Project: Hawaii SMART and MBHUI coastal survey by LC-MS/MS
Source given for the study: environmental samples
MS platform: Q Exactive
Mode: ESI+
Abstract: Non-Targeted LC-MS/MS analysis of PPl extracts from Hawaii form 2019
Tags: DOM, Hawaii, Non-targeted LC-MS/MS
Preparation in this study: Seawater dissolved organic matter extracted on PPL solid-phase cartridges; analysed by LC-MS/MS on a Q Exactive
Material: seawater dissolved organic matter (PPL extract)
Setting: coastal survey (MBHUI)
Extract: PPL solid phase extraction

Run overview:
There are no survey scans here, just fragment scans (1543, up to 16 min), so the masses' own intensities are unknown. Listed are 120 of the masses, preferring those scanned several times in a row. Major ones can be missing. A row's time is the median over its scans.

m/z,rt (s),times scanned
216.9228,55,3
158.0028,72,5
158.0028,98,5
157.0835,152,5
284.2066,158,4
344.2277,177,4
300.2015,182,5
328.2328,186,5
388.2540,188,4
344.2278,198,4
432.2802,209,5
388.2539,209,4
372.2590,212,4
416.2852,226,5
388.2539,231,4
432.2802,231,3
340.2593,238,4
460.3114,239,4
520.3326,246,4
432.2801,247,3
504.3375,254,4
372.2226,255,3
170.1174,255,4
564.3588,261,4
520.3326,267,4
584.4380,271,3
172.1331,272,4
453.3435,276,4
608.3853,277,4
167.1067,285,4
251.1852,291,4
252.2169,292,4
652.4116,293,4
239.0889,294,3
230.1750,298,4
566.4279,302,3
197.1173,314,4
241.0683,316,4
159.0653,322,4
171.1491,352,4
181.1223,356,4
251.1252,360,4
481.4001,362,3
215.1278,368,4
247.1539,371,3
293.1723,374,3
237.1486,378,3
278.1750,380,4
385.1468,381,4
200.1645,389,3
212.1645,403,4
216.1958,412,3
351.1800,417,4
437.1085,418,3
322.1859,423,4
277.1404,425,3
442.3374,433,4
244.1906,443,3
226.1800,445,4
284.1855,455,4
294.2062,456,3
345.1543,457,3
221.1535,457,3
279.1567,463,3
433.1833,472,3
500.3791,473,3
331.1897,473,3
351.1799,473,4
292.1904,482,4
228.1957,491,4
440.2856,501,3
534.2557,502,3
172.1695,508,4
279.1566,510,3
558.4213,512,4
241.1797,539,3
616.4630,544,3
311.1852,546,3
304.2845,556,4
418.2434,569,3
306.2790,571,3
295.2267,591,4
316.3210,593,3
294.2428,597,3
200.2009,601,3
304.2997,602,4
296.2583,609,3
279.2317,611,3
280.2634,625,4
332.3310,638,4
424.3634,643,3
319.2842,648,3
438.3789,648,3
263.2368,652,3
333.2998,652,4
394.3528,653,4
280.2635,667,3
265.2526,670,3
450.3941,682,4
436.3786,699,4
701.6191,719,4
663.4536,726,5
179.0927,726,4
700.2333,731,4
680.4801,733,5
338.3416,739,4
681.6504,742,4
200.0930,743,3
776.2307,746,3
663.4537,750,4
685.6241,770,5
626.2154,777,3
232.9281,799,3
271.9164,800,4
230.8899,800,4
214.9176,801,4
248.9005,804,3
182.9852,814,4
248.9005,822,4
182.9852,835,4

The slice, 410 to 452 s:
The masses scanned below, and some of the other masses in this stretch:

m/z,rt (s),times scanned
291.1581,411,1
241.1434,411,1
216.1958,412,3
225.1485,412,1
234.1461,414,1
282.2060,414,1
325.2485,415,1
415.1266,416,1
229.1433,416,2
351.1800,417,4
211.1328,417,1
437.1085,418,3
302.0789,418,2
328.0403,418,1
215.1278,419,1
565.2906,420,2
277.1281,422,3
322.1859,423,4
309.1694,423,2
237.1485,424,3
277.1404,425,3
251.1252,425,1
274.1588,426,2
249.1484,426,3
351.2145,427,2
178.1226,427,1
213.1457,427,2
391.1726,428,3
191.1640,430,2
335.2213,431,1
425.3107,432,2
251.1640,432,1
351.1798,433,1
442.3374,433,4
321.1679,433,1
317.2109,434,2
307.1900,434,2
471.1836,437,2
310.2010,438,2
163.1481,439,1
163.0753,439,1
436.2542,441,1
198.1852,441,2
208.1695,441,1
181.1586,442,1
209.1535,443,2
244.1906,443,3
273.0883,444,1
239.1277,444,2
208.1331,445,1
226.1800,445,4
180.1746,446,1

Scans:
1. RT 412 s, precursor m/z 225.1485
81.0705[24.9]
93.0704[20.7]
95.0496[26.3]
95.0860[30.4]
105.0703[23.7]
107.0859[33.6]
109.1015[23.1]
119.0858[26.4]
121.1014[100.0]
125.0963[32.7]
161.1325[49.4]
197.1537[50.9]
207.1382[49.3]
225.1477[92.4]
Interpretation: Precursor loses H2O to 207.1382, CO to 197.1537, CH2O2 + H2O to 161.1325. Small ions: 125.0963 C8H13O+, 119.0858 C9H11+, 109.1015 C8H13+, 107.0859 C8H11+, 105.0703 C8H9+, 95.0860 C7H11+, 95.0496 C6H7O+, 93.0704 C7H9+, 81.0705 C6H9+. No formula scored well. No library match.

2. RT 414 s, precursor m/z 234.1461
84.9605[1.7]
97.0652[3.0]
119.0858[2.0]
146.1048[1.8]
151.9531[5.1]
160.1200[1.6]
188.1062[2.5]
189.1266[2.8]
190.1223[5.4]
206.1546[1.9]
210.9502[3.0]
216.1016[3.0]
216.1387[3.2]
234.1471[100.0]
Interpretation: The ion is C12H21NNaO2+. This ion alone may not settle the call.

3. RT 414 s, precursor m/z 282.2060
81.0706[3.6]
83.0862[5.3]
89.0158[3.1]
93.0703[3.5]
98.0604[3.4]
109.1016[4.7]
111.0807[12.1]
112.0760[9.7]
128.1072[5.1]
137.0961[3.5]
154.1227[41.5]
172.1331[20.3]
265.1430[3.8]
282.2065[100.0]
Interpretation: The ion is C16H28NO3+. Confidence 0.97.
Assigned peaks:
- 81.0706 C6H9+
- 83.0862 C6H11+ loss of C10H17NO3
- 93.0703 C7H9+ loss of C9H19NO3
- 98.0604 C5H8NO+ loss of C11H20O2
- 109.1016 C8H13+ loss of C8H15NO3
- 111.0807 C7H11O+ loss of C9H17NO2
- 112.0760 C6H10NO+ loss of C10H18O2
- 128.1072 C7H14NO+ loss of C9H14O2
- 137.0961 C9H13O+ loss of C7H15NO2
- 154.1227 C9H16NO+ loss of C7H12O2
- 172.1331 C9H18NO2+ loss of C7H10O
- 282.2065 C16H28NO3+ (precursor)

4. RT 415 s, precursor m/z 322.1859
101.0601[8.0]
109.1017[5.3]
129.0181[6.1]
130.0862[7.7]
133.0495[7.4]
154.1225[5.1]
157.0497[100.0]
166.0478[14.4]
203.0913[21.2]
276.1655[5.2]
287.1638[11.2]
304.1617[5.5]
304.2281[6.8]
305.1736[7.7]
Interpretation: Ion C14H28NO7+, likely [M+NH4]+ of C14H24O7; structure open. This scan alone may not settle the call. Confidence 0.85.
Assigned peaks:
- 101.0601 C5H9O2+
- 109.1017 C8H13+
- 129.0181 C5H5O4+
- 133.0495 C5H9O4+ loss of C9H19NO3
- 154.1225 C9H16NO+ loss of C5H12O6
- 157.0497 C7H9O4+
- 203.0913 C9H15O5+ loss of C5H13NO2

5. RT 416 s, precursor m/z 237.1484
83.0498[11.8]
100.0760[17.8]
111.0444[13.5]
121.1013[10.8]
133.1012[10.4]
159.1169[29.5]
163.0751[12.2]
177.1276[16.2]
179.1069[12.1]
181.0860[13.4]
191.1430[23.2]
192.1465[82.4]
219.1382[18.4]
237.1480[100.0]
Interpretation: Ion C14H21O3+, likely [M+H]+ of C14H20O3; structure open. Confidence 0.81.
Structure candidates for C14H20O3 [M+H]+, most likely first:
- 28% CC(=O)C=C(C)C12OOC(C=C1C)CC2(C)C
- 5% CC(=O)C=C(C)C12OC1(C)C1OC1CC2(C)C
- 3% CC(=O)CCCC(C)=CC1CC(C)=CC(=O)O1
- 64% other
Assigned peaks:
- 83.0498 C5H7O+ loss of C9H14O2
- 111.0444 C6H7O2+ loss of C8H14O
- 133.1012 C10H13+ loss of C4H8O3
- 159.1169 C12H15+ loss of C2H6O3
- 163.0751 C10H11O2+ loss of C4H10O
- 177.1276 C12H17O+ loss of C2H4O2
- 179.1069 C11H15O2+ loss of C3H6O
- 181.0860 C10H13O3+ loss of C4H8
- 191.1430 C13H19O+ loss of CH2O2
- 219.1382 C14H19O2+ loss of H2O
- 237.1480 C14H21O3+ (precursor)

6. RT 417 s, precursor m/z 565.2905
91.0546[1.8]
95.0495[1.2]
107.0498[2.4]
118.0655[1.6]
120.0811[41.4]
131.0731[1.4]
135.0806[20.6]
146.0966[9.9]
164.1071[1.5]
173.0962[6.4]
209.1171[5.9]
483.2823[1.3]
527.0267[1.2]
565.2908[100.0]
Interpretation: Small ions: 173.0962 C12H13O+, 146.0966 C10H12N+, 135.0806 C9H11O+, 120.0811 C8H10N+, 107.0498 C7H7O+. No formula scored well. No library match.

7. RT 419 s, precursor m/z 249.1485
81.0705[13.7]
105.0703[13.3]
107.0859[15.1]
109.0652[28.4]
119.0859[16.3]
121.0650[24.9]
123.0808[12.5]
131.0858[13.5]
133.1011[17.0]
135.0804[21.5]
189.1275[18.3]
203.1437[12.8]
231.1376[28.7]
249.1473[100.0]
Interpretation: Precursor loses CH2O2 to 203.1437, C2H4O2 to 189.1275. Small ions: 131.0858 C10H11+, 123.0808 C8H11O+, 121.0650 C8H9O+, 119.0859 C9H11+, 109.0652 C7H9O+, 107.0859 C8H11+, 105.0703 C8H9+, 81.0705 C6H9+. No formula scored well. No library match.

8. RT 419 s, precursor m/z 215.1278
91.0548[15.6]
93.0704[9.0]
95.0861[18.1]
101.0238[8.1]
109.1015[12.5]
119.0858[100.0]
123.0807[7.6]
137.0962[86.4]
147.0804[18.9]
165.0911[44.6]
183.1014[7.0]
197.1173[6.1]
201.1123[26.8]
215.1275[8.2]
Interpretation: Ion C11H19O4+, likely [M+H]+ of C11H18O4; structure open. Confidence 0.98.
Structure candidates for C11H18O4 [M+H]+, most likely first:
- 8% 3-cyclohexyl-4-methoxy-4-oxobutanoic acid, COC(=O)C(CC(=O)O)C1CCCCC1
- 4% 2-(cyclohexylmethyl)-3-methoxy-3-oxopropanoic acid, COC(=O)C(CC1CCCCC1)C(=O)O
- 88% other
Assigned peaks:
- 91.0548 C7H7+
- 93.0704 C7H9+ loss of C4H10O4
- 95.0861 C7H11+ loss of C4H8O4
- 101.0238 C4H5O3+ loss of C7H14O
- 109.1015 C8H13+ loss of C3H6O4
- 119.0858 C9H11+
- 123.0807 C8H11O+ loss of C3H8O3
- 137.0962 C9H13O+ loss of C2H6O3
- 147.0804 C10H11O+
- 165.0911 C10H13O2+
- 183.1014 C10H15O3+ loss of CH4O
- 197.1173 C11H17O3+ loss of H2O
- 201.1123 C10H17O4+ loss of CH2
- 215.1275 C11H19O4+ (precursor)

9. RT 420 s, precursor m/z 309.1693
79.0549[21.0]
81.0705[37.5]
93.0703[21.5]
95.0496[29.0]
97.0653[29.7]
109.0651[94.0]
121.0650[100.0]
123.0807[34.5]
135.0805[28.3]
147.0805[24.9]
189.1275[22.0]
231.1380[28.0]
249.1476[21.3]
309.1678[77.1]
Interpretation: Tentative formulas, best first: C17H25O5+, score 0.89. Top candidate: [M+H]+ of C17H24O5. Under C17H25O5+: fragments: 231.1380 C15H19O2+, 189.1275 C13H17O+, 147.0805 C10H11O+, 135.0805 C9H11O+, 123.0807 C8H11O+, 121.0650 C8H9O+, 109.0651 C7H9O+, 97.0653 C6H9O+, 95.0496 C6H7O+, 93.0703 C7H9+, 81.0705 C6H9+, 79.0549 C6H7+. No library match.

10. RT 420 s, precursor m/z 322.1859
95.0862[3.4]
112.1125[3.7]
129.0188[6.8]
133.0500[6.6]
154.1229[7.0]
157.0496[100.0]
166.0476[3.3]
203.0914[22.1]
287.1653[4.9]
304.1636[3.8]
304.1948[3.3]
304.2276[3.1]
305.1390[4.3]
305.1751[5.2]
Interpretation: Ion C14H28NO7+, likely [M+NH4]+ of C14H24O7; structure open. Confidence 0.90.
Assigned peaks:
- 129.0188 C5H5O4+
- 133.0500 C5H9O4+ loss of C9H19NO3
- 154.1229 C9H16NO+ loss of C5H12O6
- 157.0496 C7H9O4+
- 203.0914 C9H15O5+ loss of C5H13NO2

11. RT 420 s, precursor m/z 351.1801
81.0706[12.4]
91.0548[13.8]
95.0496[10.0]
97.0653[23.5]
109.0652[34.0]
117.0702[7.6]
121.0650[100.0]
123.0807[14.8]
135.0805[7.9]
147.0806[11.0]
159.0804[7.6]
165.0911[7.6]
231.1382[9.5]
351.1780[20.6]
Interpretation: Ion C19H27O6+, likely [M+H]+ of C19H26O6; structure open. Confidence 0.77.
Assigned peaks:
- 81.0706 C6H9+
- 91.0548 C7H7+
- 95.0496 C6H7O+
- 97.0653 C6H9O+
- 109.0652 C7H9O+
- 117.0702 C9H9+
- 121.0650 C8H9O+
- 123.0807 C8H11O+
- 135.0805 C9H11O+
- 147.0806 C10H11O+
- 159.0804 C11H11O+ loss of C8H16O5
- 165.0911 C10H13O2+ loss of C9H14O4
- 231.1382 C15H19O2+ loss of C4H8O4
- 351.1780 C19H27O6+ (precursor)

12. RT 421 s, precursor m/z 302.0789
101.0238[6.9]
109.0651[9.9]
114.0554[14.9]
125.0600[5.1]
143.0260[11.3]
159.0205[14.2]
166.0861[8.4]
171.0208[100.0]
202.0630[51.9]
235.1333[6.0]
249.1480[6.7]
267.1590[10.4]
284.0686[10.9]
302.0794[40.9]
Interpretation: Tentative composition C13H17ClNO5+. Confidence 0.52.
Assigned peaks:
- 101.0238 C4H5O3+
- 109.0651 C7H9O+ loss of C6H8ClNO4
- 114.0554 C5H8NO2+ loss of C8H9ClO3
- 125.0600 C7H9O2+ loss of C6H8ClNO3
- 143.0260 C7H8ClO+ loss of C6H9NO4
- 159.0205 C7H8ClO2+ loss of C6H9NO3
- 166.0861 C9H12NO2+ loss of C4H5ClO3
- 171.0208 C8H8ClO2+ loss of C5H9NO3
- 202.0630 C9H13ClNO2+ loss of C4H4O3
- 284.0686 C13H15ClNO4+ loss of H2O
- 302.0794 C13H17ClNO5+ (precursor)

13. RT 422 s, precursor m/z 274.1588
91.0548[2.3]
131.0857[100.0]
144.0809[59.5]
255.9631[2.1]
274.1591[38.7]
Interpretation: Ion C20H20N+, likely [M+H]+ of C20H19N; structure open. Confidence 0.95.
Assigned peaks:
- 131.0857 C10H11+ loss of C10H9N
- 144.0809 C10H10N+ loss of C10H10
- 274.1591 C20H20N+ (precursor)

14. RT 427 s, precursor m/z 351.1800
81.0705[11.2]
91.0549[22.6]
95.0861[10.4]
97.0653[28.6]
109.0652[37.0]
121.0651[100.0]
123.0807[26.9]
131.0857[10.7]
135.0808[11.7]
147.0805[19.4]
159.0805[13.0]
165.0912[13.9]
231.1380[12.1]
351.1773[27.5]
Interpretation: Ion C19H27O6+, likely [M+H]+ of C19H26O6; structure open. Confidence 0.77.
Assigned peaks:
- 81.0705 C6H9+
- 91.0549 C7H7+
- 95.0861 C7H11+
- 97.0653 C6H9O+
- 109.0652 C7H9O+
- 121.0651 C8H9O+
- 123.0807 C8H11O+
- 131.0857 C10H11+
- 135.0808 C9H11O+
- 147.0805 C10H11O+
- 159.0805 C11H11O+ loss of C8H16O5
- 165.0912 C10H13O2+ loss of C9H14O4
- 231.1380 C15H19O2+ loss of C4H8O4
- 351.1773 C19H27O6+ (precursor)

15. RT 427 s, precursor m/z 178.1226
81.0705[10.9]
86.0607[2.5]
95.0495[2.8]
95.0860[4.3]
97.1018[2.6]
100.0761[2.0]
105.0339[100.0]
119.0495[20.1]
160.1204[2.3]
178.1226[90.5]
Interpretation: The ion is C11H16NO+. Confidence 1.00.
Assigned peaks:
- 81.0705 C6H9+ loss of C5H7NO
- 95.0860 C7H11+ loss of C4H5NO
- 105.0339 C7H5O+ loss of C4H11N
- 119.0495 C8H7O+ loss of C3H9N
- 178.1226 C11H16NO+ (precursor)

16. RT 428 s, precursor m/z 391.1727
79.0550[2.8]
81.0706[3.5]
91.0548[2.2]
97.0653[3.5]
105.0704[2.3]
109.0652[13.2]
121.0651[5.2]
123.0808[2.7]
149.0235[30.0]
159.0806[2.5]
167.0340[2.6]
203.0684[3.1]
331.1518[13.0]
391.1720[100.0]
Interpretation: Ion C19H28NaO7+, likely [M+Na]+ of C19H28O7; structure open. Confidence 0.77.
Assigned peaks:
- 79.0550 C6H7+
- 81.0706 C6H9+
- 91.0548 C7H7+
- 97.0653 C6H9O+
- 105.0704 C8H9+
- 109.0652 C7H9O+
- 121.0651 C8H9O+
- 123.0808 C8H11O+
- 149.0235 C8H5O3+
- 159.0806 C11H11O+
- 167.0340 C8H7O4+
- 203.0684 C10H12NaO3+ loss of C9H16O4
- 331.1518 C17H24NaO5+ loss of C2H4O2
- 391.1720 C19H28NaO7+ (precursor)

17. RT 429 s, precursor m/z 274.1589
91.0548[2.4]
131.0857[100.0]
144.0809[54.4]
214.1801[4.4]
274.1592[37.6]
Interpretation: Ion C20H20N+, likely [M+H]+ of C20H19N; structure open. Confidence 0.95.
Assigned peaks:
- 131.0857 C10H11+ loss of C10H9N
- 144.0809 C10H10N+ loss of C10H10
- 274.1592 C20H20N+ (precursor)

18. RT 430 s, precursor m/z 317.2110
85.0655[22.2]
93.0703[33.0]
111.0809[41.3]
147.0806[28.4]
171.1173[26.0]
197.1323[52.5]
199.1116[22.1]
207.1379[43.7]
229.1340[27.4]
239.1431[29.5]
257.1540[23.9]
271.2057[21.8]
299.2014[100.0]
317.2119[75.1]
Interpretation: The ion is C20H29O3+. Confidence 1.00.
Assigned peaks:
- 85.0655 C5H9O+
- 93.0703 C7H9+
- 111.0809 C7H11O+
- 147.0806 C10H11O+ loss of C10H18O2
- 171.1173 C13H15+ loss of C7H14O3
- 197.1323 C15H17+ loss of C5H12O3
- 199.1116 C14H15O+ loss of C6H14O2
- 207.1379 C13H19O2+ loss of C7H10O
- 239.1431 C17H19O+
- 257.1540 C17H21O2+ loss of C3H8O
- 271.2057 C19H27O+ loss of CH2O2
- 299.2014 C20H27O2+ loss of H2O
- 317.2119 C20H29O3+ (precursor)

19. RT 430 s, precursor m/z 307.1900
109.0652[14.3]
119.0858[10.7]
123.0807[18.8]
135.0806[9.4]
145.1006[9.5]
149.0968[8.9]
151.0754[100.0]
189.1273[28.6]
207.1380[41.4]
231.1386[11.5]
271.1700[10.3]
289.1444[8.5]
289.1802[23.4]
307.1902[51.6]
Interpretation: The ion is C18H27O4+. Confidence 1.00.
Assigned peaks:
- 109.0652 C7H9O+ loss of C11H18O3
- 119.0858 C9H11+ loss of C9H16O4
- 123.0807 C8H11O+ loss of C10H16O3
- 135.0806 C9H11O+ loss of C9H16O3
- 149.0968 C10H13O+ loss of C8H14O3
- 151.0754 C9H11O2+ loss of C9H16O2
- 189.1273 C13H17O+ loss of C5H10O3
- 207.1380 C13H19O2+ loss of C5H8O2
- 231.1386 C15H19O2+ loss of C3H8O2
- 271.1700 C18H23O2+ loss of 2 H2O
- 289.1802 C18H25O3+ loss of H2O
- 307.1902 C18H27O4+ (precursor)

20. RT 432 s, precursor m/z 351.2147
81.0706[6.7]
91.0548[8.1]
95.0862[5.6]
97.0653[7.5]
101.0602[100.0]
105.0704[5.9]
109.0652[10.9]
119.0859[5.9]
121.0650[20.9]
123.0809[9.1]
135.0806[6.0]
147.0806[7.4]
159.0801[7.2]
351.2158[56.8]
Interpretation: Small ions: 147.0806 C10H11O+, 135.0806 C9H11O+, 123.0809 C8H11O+, 121.0650 C8H9O+, 119.0859 C9H11+, 109.0652 C7H9O+, 105.0704 C8H9+, 101.0602 C5H9O2+, 97.0653 C6H9O+, 95.0862 C7H11+, 91.0548 C7H7+, 81.0706 C6H9+. No formula scored well. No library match.

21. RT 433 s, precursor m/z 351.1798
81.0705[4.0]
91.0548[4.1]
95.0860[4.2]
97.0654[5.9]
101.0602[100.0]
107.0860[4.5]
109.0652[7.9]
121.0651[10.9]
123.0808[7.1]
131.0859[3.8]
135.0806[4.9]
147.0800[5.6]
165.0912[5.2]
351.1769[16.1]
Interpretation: Ion C19H27O6+, likely [M+H]+ of C19H26O6; structure open. Confidence 0.83.
Structure candidates for C19H26O6 [M+H]+, most likely first:
- 5% Trichothecene analogue, CC=CC(=O)OC1CC2OC3C=C(C)C(O)C4OCC2(O)C1(C)C34C
- 4% calonectrin, CC(=O)OCC12CCC(C)=CC1OC1C(OC(C)=O)CC2(C)C12CO2
- 3% Alterchothecene A, CC=CC(=O)OC1CC2OC3C=C(C)C(=O)CC3(C)C1(C)C2(O)CO
- 88% other
Assigned peaks:
- 91.0548 C7H7+
- 95.0860 C7H11+
- 97.0654 C6H9O+
- 101.0602 C5H9O2+
- 107.0860 C8H11+
- 109.0652 C7H9O+
- 121.0651 C8H9O+
- 123.0808 C8H11O+
- 135.0806 C9H11O+
- 165.0912 C10H13O2+ loss of C9H14O4

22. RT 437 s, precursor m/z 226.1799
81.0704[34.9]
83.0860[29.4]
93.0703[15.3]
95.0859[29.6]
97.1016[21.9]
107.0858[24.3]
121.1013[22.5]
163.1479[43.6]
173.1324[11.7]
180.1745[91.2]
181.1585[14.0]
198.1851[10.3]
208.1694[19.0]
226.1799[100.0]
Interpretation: The ion is C13H24NO2+. Confidence 1.00.
Structure candidates, most likely first:
- 9% 13-amino-13-oxotridecanoic acid, NC(=O)CCCCCCCCCCCC(=O)O as [M+H-H2O]+ (in silico)
- 3% azacyclotetradecane-2,14-dione, O=C1CCCCCCCCCCCC(=O)N1 as [M+H]+
- 3% 12-(methylamino)-12-oxododecanoic acid, CNC(=O)CCCCCCCCCCC(=O)O as [M+H-H2O]+
- 85% other
Assigned peaks:
- 81.0704 C6H9+ loss of C7H15NO2
- 83.0860 C6H11+ loss of C7H13NO2
- 93.0703 C7H9+ loss of C6H15NO2
- 95.0859 C7H11+ loss of C6H13NO2
- 97.1016 C7H13+ loss of C6H11NO2
- 107.0858 C8H11+ loss of C5H13NO2
- 163.1479 C12H19+ loss of CH5NO2
- 173.1324 C13H17+ loss of 2 H2O + NH3
- 180.1745 C12H22N+ loss of CH2O2
- 181.1585 C12H21O+ loss of CH3NO
- 198.1851 C12H24NO+ loss of CO
- 226.1799 C13H24NO2+ (precursor)

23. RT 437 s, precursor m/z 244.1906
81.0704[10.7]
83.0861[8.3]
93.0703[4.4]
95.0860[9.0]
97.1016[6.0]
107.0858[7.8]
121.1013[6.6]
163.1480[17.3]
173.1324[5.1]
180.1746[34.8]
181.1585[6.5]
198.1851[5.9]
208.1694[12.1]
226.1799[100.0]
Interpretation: Ion C13H26NO3+, likely [M+H]+ of C13H25NO3; structure open.

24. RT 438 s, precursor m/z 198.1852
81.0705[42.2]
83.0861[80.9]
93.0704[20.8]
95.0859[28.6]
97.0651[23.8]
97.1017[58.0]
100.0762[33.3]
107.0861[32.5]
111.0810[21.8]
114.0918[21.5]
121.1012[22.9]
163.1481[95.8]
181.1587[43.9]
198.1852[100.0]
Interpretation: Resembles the [M+H-H2O]+ spectrum of 3-hydroxylauric acid (CCCCCCCCCC(O)CC(=O)O, m/z 199.1693); the precursor differs by +HN -O. That gives C12H24NO+. Most simply O replaced by NH (such as acid to amide), position undetermined. The link is tentative.
Assigned peaks:
- 81.0705 C6H9+ loss of C6H15NO
- 83.0861 C6H11+ loss of C6H13NO
- 93.0704 C7H9+
- 95.0859 C7H11+ loss of C5H13NO
- 97.0651 C6H9O+ loss of C6H15N
- 97.1017 C7H13+ loss of C5H11NO
- 100.0762 C5H10NO+ loss of C7H14
- 107.0861 C8H11+
- 111.0810 C7H11O+ loss of C5H13N
- 114.0918 C6H12NO+ loss of C6H12
- 163.1481 C12H19+ loss of H2O + NH3
- 181.1587 C12H21O+ loss of NH3
- 198.1852 C12H24NO+ (precursor)

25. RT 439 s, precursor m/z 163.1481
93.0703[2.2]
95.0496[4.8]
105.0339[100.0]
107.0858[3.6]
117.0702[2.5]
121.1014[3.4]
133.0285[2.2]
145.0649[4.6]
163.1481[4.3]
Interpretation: Tentative composition C12H19+. Possibly formed in the source. Some main peaks are unassigned, so the spectrum may be mixed.

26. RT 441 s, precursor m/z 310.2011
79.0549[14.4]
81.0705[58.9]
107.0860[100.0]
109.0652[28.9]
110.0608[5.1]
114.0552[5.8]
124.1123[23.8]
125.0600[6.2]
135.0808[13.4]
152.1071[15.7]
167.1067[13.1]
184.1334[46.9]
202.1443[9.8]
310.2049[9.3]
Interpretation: The ion is C17H28NO4+. Confidence 1.00.
Assigned peaks:
- 79.0549 C6H7+
- 81.0705 C6H9+
- 107.0860 C8H11+
- 109.0652 C7H9O+
- 110.0608 C6H8NO+
- 114.0552 C5H8NO2+ loss of C12H20O2
- 124.1123 C8H14N+ loss of C9H14O4
- 125.0600 C7H9O2+ loss of C10H19NO2
- 135.0808 C9H11O+ loss of C8H17NO3
- 152.1071 C9H14NO+ loss of C8H14O3
- 167.1067 C10H15O2+ loss of C7H13NO2
- 184.1334 C10H18NO2+ loss of C7H10O2
- 202.1443 C10H20NO3+ loss of C7H8O
- 310.2049 C17H28NO4+ (precursor)

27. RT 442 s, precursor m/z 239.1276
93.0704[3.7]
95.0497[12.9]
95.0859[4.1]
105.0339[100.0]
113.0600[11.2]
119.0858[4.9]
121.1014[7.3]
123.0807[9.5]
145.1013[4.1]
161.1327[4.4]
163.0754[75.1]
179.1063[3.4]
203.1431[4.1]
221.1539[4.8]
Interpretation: Ion C13H19O4+, likely [M+H]+ of C13H18O4; structure open. Confidence 0.96.
Assigned peaks:
- 95.0497 C6H7O+ loss of C7H12O3
- 95.0859 C7H11+ loss of C6H8O4
- 105.0339 C7H5O+ loss of C6H14O3
- 113.0600 C6H9O2+ loss of C7H10O2
- 119.0858 C9H11+ loss of C4H8O4
- 123.0807 C8H11O+ loss of C5H8O3
- 145.1013 C11H13+ loss of C2H6O4
- 161.1327 C12H17+ loss of CH2O4
- 163.0754 C10H11O2+ loss of C3H8O2

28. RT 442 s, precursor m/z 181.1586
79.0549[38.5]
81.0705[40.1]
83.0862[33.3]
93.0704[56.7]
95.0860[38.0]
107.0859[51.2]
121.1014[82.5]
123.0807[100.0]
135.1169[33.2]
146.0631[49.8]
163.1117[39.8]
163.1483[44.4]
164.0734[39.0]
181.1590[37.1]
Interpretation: The ion is C12H21O+. Confidence 1.00.
Assigned peaks:
- 79.0549 C6H7+ loss of C6H14O
- 81.0705 C6H9+ loss of C6H12O
- 83.0862 C6H11+ loss of C6H10O
- 93.0704 C7H9+ loss of C5H12O
- 95.0860 C7H11+ loss of C5H10O
- 107.0859 C8H11+ loss of C4H10O
- 123.0807 C8H11O+ loss of C4H10
- 135.1169 C10H15+ loss of C2H6O
- 163.1483 C12H19+ loss of H2O
- 181.1590 C12H21O+ (precursor)

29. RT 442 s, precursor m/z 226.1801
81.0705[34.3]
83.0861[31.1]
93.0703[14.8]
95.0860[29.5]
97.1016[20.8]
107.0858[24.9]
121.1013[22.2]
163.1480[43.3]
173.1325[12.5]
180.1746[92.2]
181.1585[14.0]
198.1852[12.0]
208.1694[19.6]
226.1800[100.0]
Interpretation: Comes out with scan 23, and together they fit one molecule, C13H25NO3, as [M+H]+ there and [M+H-H2O]+ here. So this ion is probably C13H24NO2+.
Structure candidates, most likely first:
- 9% 13-amino-13-oxotridecanoic acid, NC(=O)CCCCCCCCCCCC(=O)O as [M+H-H2O]+ (in silico)
- 3% azacyclotetradecane-2,14-dione, O=C1CCCCCCCCCCCC(=O)N1 as [M+H]+
- 3% 12-(methylamino)-12-oxododecanoic acid, CNC(=O)CCCCCCCCCCC(=O)O as [M+H-H2O]+
- 85% other
Assigned peaks:
- 81.0705 C6H9+ loss of C7H15NO2
- 83.0861 C6H11+ loss of C7H13NO2
- 93.0703 C7H9+ loss of C6H15NO2
- 95.0860 C7H11+ loss of C6H13NO2
- 97.1016 C7H13+ loss of C6H11NO2
- 107.0858 C8H11+ loss of C5H13NO2
- 163.1480 C12H19+ loss of CH5NO2
- 173.1325 C13H17+ loss of 2 H2O + NH3
- 180.1746 C12H22N+ loss of CH2O2
- 181.1585 C12H21O+ loss of CH3NO
- 198.1852 C12H24NO+ loss of CO
- 208.1694 C13H22NO+ loss of H2O
- 226.1800 C13H24NO2+ (precursor)

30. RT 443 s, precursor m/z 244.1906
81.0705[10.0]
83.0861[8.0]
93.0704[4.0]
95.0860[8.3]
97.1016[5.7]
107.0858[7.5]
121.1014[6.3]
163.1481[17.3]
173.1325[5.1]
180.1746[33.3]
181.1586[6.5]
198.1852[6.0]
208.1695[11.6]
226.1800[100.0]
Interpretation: Ion C13H26NO3+, likely [M+H]+ of C13H25NO3; structure open. Confidence 0.99.
Structure candidates for C13H25NO3 [M+H]+, most likely first:
- 21% 13-amino-13-oxotridecanoic acid, NC(=O)CCCCCCCCCCCC(=O)O (in silico)
- 79% other
Assigned peaks:
- 81.0705 C6H9+ loss of C7H17NO3
- 83.0861 C6H11+ loss of C7H15NO3
- 95.0860 C7H11+ loss of C6H15NO3
- 97.1016 C7H13+ loss of C6H13NO3
- 107.0858 C8H11+
- 163.1481 C12H19+
- 173.1325 C13H17+
- 180.1746 C12H22N+ loss of CH2O2 + H2O
- 181.1586 C12H21O+ loss of CH5NO2
- 198.1852 C12H24NO+ loss of CH2O2
- 208.1695 C13H22NO+ loss of 2 H2O
- 226.1800 C13H24NO2+ loss of H2O

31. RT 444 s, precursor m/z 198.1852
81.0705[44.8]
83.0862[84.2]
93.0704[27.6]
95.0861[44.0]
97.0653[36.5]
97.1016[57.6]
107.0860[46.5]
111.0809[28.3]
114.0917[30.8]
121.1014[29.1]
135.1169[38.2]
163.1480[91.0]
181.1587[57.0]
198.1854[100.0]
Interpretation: The ion is C12H24NO+. Confidence 1.00.
Assigned peaks:
- 81.0705 C6H9+ loss of C6H15NO
- 83.0862 C6H11+ loss of C6H13NO
- 93.0704 C7H9+
- 95.0861 C7H11+ loss of C5H13NO
- 97.0653 C6H9O+ loss of C6H15N
- 97.1016 C7H13+ loss of C5H11NO
- 107.0860 C8H11+
- 111.0809 C7H11O+ loss of C5H13N
- 114.0917 C6H12NO+ loss of C6H12
- 135.1169 C10H15+
- 163.1480 C12H19+ loss of H2O + NH3
- 181.1587 C12H21O+ loss of NH3
- 198.1854 C12H24NO+ (precursor)

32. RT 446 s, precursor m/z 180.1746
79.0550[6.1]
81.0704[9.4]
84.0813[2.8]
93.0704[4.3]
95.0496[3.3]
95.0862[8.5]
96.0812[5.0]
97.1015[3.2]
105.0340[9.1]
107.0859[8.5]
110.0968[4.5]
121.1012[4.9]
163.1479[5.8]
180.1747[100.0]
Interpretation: The ion is C12H22N+. Possibly formed in the source. Confidence 1.00.
Assigned peaks:
- 79.0550 C6H7+ loss of C6H15N
- 81.0704 C6H9+ loss of C6H13N
- 84.0813 C5H10N+ loss of C7H12
- 93.0704 C7H9+ loss of C5H13N
- 95.0862 C7H11+ loss of C5H11N
- 96.0812 C6H10N+ loss of C6H12
- 97.1015 C7H13+ loss of C5H9N
- 107.0859 C8H11+ loss of C4H11N
- 110.0968 C7H12N+ loss of C5H10
- 163.1479 C12H19+ loss of NH3
- 180.1747 C12H22N+ (precursor)

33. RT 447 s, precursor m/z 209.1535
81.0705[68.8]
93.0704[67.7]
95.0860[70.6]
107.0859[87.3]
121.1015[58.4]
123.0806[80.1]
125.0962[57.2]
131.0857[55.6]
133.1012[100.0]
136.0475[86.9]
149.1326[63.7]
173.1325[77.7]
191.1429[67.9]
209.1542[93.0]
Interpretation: The ion is C13H21O2+. Confidence 1.00.
Assigned peaks:
- 81.0705 C6H9+ loss of C7H12O2
- 93.0704 C7H9+ loss of C6H12O2
- 95.0860 C7H11+ loss of C6H10O2
- 107.0859 C8H11+ loss of C5H10O2
- 123.0806 C8H11O+ loss of C5H10O
- 125.0962 C8H13O+ loss of C5H8O
- 131.0857 C10H11+
- 133.1012 C10H13+ loss of C3H8O2
- 149.1326 C11H17+ loss of C2H4O2
- 173.1325 C13H17+ loss of 2 H2O
- 191.1429 C13H19O+ loss of H2O
- 209.1542 C13H21O2+ (precursor)

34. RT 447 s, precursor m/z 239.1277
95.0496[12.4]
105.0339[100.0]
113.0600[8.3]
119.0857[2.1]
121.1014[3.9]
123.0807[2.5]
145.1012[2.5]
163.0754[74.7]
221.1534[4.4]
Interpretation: Ion C13H19O4+, likely [M+H]+ of C13H18O4; structure open. Confidence 0.99.
Assigned peaks:
- 95.0496 C6H7O+ loss of C7H12O3
- 105.0339 C7H5O+ loss of C6H14O3
- 113.0600 C6H9O2+ loss of C7H10O2
- 163.0754 C10H11O2+ loss of C3H8O2

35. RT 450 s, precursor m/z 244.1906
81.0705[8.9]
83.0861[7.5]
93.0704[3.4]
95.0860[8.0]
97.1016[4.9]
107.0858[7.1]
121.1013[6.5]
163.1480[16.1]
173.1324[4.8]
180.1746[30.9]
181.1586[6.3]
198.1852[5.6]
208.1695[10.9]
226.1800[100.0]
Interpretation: Ion C13H26NO3+, likely [M+H]+ of C13H25NO3; structure open. Confidence 0.99.
Structure candidates for C13H25NO3 [M+H]+, most likely first:
- 21% 13-amino-13-oxotridecanoic acid, NC(=O)CCCCCCCCCCCC(=O)O (in silico)
- 79% other
Assigned peaks:
- 81.0705 C6H9+ loss of C7H17NO3
- 83.0861 C6H11+ loss of C7H15NO3
- 95.0860 C7H11+ loss of C6H15NO3
- 97.1016 C7H13+ loss of C6H13NO3
- 107.0858 C8H11+
- 163.1480 C12H19+
- 173.1324 C13H17+
- 180.1746 C12H22N+ loss of CH2O2 + H2O
- 181.1586 C12H21O+ loss of CH5NO2
- 198.1852 C12H24NO+ loss of CH2O2
- 208.1695 C13H22NO+ loss of 2 H2O
- 226.1800 C13H24NO2+ loss of H2O

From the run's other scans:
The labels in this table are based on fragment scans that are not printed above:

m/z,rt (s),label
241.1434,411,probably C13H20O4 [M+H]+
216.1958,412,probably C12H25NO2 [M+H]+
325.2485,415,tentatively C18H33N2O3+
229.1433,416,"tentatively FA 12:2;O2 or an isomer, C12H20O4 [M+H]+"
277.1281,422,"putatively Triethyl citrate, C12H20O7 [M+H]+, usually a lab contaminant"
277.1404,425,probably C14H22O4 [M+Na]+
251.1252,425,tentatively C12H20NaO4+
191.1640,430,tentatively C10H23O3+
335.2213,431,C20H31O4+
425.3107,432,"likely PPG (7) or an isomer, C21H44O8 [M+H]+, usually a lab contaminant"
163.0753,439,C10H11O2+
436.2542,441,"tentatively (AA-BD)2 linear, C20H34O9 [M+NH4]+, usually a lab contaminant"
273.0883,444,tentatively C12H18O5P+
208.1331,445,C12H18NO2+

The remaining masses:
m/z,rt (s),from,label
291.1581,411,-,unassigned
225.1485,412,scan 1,unassigned
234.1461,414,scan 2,probably C12H21NNaO2+
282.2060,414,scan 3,C16H28NO3+
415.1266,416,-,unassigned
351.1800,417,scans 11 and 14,probably C19H26O6 [M+H]+
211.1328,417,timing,probably [M+H-H2O]+ of the molecule that gives 229.1433 (tentatively FA 12:2;O2 or an isomer)
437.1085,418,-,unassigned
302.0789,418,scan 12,tentatively C13H17ClNO5+
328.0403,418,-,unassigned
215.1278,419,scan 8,probably C11H18O4 [M+H]+
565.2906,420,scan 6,unassigned
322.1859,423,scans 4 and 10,probably C14H24O7 [M+NH4]+
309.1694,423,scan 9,unassigned
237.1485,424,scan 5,probably C14H20O3 [M+H]+
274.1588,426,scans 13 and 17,probably C20H19N [M+H]+
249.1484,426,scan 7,unassigned
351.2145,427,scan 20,unassigned
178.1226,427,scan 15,C11H16NO+
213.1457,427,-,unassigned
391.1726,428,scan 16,probably C19H28O7 [M+Na]+
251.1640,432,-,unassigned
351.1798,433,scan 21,probably C19H26O6 [M+H]+
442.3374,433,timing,"probably [M+NH4]+ of the molecule that gives 425.3107 (likely PPG (7) or an isomer), usually a lab contaminant"
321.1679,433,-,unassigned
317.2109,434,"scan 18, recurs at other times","C20H29O3+ (perhaps background, or a peak's tail)"
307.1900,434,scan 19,C18H27O4+
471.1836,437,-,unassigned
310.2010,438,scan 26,C17H28NO4+
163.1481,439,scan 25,tentatively C12H19+ (the spectrum may be mixed)
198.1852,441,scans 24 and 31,C12H24NO+
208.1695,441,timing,probably [M+H-2H2O]+ of the molecule that gives 244.1906 (C13H25NO3)
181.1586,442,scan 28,C12H21O+
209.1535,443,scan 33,C13H21O2+
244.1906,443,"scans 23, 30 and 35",probably C13H25NO3 [M+H]+
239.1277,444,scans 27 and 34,probably C13H18O4 [M+H]+
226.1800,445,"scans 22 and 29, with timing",probably [M+H-H2O]+ of the molecule that gives 244.1906 (C13H25NO3)
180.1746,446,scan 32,C12H22N+

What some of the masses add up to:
- At 416 s, 2 masses probably come from one molecule, tentatively FA 12:2;O2 or an isomer (C12H20O4): 229.1433 [M+H]+ and 211.1328 [M+H-H2O]+.
- At 432 s, 2 masses probably come from one molecule, likely PPG (7) or an isomer (C21H44O8), usually a lab contaminant: 425.3107 [M+H]+ and 442.3374 [M+NH4]+.
- At 443 s, 3 masses probably come from one molecule, C13H25NO3: 244.1906 [M+H]+, 226.1800 [M+H-H2O]+ and 208.1695 [M+H-2H2O]+.